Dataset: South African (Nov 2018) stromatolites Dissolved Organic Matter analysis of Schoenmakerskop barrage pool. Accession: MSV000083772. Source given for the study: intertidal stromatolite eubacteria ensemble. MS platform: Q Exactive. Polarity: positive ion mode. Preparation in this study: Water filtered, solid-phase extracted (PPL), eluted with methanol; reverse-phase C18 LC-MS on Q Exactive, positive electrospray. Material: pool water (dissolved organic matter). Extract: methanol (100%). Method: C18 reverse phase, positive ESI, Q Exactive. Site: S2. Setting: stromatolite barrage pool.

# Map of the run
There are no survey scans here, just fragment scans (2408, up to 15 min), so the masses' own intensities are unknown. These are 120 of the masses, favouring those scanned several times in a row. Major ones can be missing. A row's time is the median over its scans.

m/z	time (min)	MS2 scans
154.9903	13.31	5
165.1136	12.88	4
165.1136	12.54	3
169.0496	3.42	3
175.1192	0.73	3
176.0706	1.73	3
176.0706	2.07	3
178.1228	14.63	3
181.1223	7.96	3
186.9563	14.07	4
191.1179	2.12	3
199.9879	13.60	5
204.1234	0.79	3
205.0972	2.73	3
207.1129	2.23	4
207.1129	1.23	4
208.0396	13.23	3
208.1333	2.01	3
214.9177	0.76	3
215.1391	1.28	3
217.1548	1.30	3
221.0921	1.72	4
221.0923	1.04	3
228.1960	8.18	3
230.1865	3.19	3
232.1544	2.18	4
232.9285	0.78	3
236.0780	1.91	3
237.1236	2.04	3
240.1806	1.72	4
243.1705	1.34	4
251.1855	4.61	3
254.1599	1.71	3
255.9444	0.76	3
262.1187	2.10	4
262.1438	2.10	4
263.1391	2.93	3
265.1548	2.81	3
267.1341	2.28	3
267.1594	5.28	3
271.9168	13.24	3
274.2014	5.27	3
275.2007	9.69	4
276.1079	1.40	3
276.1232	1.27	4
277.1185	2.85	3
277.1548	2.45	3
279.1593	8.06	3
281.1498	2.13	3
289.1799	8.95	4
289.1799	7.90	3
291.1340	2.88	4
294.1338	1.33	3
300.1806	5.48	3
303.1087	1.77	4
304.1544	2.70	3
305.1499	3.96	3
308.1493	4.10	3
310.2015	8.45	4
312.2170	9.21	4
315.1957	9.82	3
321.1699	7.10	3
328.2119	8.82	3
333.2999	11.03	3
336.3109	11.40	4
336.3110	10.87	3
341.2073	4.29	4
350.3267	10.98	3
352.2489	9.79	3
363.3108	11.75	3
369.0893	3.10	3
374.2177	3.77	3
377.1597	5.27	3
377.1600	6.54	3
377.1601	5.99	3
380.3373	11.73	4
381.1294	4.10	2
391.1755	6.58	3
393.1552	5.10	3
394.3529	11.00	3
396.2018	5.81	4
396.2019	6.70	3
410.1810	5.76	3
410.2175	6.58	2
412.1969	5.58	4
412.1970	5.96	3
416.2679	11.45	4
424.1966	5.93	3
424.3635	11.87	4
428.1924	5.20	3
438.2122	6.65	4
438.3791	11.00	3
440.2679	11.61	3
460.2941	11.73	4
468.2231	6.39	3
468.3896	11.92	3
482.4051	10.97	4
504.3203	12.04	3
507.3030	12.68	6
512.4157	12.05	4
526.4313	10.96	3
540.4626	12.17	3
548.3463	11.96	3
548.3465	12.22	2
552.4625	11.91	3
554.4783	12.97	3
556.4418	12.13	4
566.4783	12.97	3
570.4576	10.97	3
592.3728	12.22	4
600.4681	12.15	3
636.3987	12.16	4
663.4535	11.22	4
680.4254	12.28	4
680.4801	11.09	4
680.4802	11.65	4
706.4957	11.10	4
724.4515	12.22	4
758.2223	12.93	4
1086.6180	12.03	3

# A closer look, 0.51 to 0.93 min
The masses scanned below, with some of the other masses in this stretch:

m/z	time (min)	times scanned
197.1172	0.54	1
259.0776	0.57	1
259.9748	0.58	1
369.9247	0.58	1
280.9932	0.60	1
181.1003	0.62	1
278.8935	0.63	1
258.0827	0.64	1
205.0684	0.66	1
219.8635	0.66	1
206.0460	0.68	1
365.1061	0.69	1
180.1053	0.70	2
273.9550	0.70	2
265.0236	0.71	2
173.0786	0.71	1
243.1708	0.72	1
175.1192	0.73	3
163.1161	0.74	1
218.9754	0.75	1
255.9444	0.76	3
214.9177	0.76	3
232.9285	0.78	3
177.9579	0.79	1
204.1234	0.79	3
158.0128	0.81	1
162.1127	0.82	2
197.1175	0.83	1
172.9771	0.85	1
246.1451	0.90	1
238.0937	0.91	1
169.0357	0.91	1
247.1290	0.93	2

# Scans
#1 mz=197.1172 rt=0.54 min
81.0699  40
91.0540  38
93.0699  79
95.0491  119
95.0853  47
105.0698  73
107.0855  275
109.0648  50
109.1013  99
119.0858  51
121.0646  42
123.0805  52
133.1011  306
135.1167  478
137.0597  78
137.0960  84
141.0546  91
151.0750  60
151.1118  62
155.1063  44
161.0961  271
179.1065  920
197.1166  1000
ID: Assigned ions: 179.1065 C11H15O2+, 135.1167 C10H15+. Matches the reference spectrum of Loliolide. Formula C11H16O3, ion [M+H]+, structure C1C(O)CC(C)(C)C2=CC(=O)OC12C.

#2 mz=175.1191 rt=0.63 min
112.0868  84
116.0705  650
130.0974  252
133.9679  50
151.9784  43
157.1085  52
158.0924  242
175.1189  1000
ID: Assigned product ions: 130.0974 C5H12N3O+, 116.0705 C5H10NO2+. Composition C6H15N4O2+; not identified further.

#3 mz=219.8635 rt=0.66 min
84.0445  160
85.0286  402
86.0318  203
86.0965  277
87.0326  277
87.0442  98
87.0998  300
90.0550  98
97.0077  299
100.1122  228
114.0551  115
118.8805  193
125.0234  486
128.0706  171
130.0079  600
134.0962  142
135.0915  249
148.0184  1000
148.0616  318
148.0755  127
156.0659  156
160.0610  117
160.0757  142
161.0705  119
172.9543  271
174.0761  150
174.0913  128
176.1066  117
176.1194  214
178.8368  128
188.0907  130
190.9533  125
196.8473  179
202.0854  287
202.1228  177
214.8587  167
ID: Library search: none. Formula: undetermined.

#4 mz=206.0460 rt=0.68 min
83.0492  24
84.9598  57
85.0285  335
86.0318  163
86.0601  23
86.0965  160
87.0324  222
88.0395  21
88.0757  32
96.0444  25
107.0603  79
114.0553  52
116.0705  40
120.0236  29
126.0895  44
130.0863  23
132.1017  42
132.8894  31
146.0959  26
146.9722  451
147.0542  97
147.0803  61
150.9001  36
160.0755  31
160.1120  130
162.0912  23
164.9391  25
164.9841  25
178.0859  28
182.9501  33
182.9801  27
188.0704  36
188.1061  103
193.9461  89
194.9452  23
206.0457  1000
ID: [M+Na]+ of C5H13NO4S; best candidate, uncertain: choline sulfate, C[N+](C)(C)CCOS(=O)(=O)[O-]. The call may need more than this one scan.
Ranked candidates for C5H13NO4S [M+Na]+:
choline sulfate, C[N+](C)(C)CCOS(=O)(=O)[O-] (56%)
not listed (44%)

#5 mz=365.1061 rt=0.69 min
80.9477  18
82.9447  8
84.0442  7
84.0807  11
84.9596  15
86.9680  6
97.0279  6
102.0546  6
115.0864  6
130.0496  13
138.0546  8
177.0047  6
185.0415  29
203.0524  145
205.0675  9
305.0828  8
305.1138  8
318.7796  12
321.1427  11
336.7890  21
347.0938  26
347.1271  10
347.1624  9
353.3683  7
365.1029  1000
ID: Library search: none. Formula: undetermined. Losses from the precursor: C6H10O5 to 203.0524, C6H12O6 to 185.0415. By mass alone: 138.0546 C7H8NO2+, 130.0496 C5H8NO3+, 84.0807 C5H10N+, 84.0442 C4H6NO+.

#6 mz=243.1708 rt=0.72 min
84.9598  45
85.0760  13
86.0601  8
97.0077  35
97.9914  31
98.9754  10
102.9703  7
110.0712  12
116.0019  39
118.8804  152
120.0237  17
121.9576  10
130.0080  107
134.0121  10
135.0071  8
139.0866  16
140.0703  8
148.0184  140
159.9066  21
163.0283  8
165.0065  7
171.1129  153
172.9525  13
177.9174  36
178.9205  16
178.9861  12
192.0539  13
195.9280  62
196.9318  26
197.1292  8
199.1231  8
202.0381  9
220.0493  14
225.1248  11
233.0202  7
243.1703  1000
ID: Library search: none. Formula: undetermined. By mass alone: 171.1129 C8H15N2O2+, 140.0703 C7H10NO2+, 139.0866 C7H11N2O+, 86.0601 C4H8NO+, 85.0760 C4H9N2+.

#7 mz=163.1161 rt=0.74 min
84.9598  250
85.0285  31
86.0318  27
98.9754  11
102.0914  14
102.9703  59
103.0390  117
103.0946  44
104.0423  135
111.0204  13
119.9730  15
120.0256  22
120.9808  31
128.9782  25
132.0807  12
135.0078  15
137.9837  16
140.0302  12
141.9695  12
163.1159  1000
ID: Tentative composition C7H16NO3+. What was isolated is the M+1 isotope of that ion.

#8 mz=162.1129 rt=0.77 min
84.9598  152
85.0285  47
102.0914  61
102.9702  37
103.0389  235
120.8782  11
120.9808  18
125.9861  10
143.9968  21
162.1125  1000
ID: Fragment formulas: 103.0389 C4H7O3+, 102.0914 C5H12NO+, 85.0285 C4H5O2+. Composition C7H16NO3+; not identified further. Class: Organonitrogen compounds.

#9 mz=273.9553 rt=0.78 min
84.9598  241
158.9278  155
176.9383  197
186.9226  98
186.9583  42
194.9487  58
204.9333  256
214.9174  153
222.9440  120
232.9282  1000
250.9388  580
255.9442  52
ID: Likely inorganic or metal-containing ion.

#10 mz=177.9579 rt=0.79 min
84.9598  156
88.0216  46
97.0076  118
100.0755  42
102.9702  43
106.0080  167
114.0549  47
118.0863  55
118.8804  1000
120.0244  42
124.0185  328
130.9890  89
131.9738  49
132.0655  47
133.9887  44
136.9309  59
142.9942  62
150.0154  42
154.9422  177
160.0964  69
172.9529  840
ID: Likely inorganic or metal-containing ion.

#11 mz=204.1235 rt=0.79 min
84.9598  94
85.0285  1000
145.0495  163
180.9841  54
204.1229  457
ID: Assigned ions: 145.0495 C6H9O4+, 85.0285 C4H5O2+. Best structure, with high confidence: Acetylcarnitine, CC(=O)OC(CC(=O)O)C[N+](C)(C)C (C9H18NO4, [M]+).
Ranked candidates for C9H18NO4 [M]+:
Acetylcarnitine, CC(=O)OC(CC(=O)O)C[N+](C)(C)C (96%)
not listed (4%)

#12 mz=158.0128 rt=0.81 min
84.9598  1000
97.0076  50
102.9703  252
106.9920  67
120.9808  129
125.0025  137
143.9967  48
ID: Reads as calcium adduct ion (CaC4H8NO3+).

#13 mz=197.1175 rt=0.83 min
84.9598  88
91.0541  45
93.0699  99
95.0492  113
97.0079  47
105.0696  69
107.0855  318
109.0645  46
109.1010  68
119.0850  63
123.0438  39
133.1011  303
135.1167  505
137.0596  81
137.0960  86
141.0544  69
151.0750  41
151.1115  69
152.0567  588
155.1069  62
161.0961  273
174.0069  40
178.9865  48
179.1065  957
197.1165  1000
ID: Fragment formulas: 179.1065 C11H15O2+, 135.1167 C10H15+, 133.1011 C10H13+, 107.0855 C8H11+. Likely Loliolide, CC1(C)CC(O)CC2(C)OC(=O)C=C12 or a close isomer (C11H16O3, [M+H]+).
Ranked candidates for C11H16O3 [M+H]+:
Loliolide, CC1(C)CC(O)CC2(C)OC(=O)C=C12 (41%)
not listed (59%)

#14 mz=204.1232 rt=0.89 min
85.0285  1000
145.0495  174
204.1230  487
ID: Peaks explained: 145.0495 C6H9O4+, 85.0285 C4H5O2+. Composition C9H18NO4+; not identified further.

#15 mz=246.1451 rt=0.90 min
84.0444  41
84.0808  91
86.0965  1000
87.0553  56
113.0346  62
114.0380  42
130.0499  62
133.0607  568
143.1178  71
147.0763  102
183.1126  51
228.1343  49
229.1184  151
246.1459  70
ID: Assigned ions: 133.0607 C4H9N2O3+, 86.0965 C5H12N+. Ion C10H20N3O4+, likely [M+H]+ of C10H19N3O4; structure open.
Ranked candidates for C10H19N3O4 [M+H]+:
leucylasparagine, CC(C)CC(N)C(=O)NC(CC(N)=O)C(=O)O (9%)
Ile-Asn, CCC(C)C(N)C(=O)NC(CC(N)=O)C(=O)O (4%)
not listed (87%)

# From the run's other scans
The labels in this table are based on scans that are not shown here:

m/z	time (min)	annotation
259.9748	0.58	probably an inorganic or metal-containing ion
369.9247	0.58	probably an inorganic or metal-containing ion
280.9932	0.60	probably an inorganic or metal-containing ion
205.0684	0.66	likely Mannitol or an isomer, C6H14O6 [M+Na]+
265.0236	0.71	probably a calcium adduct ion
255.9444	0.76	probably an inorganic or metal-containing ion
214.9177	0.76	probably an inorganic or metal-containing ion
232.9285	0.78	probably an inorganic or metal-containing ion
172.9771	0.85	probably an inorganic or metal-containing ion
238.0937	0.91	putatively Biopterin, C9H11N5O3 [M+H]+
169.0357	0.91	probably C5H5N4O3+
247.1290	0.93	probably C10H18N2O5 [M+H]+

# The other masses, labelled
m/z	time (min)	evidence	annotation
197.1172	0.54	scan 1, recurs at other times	putatively Loliolide, C11H16O3 [M+H]+ (perhaps background, or a peak's tail)
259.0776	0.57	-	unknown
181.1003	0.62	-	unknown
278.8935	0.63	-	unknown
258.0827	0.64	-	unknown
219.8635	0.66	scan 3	unknown
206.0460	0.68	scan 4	tentatively choline sulfate, C5H13NO4S [M+Na]+
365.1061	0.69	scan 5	unknown
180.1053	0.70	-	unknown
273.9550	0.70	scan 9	probably an inorganic or metal-containing ion
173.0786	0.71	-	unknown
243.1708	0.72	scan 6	unknown
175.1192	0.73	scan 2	C6H15N4O2+
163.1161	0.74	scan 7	perhaps an isotope peak of C7H16NO3+
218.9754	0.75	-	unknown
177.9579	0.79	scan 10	probably an inorganic or metal-containing ion
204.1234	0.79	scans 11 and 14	Acetylcarnitine, C9H18NO4 [M]+
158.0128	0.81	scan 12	probably a calcium adduct ion
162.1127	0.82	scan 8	C7H16NO3+
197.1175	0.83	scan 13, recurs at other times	likely Loliolide or an isomer, C11H16O3 [M+H]+ (perhaps background, or a peak's tail)
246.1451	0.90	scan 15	probably C10H19N3O4 [M+H]+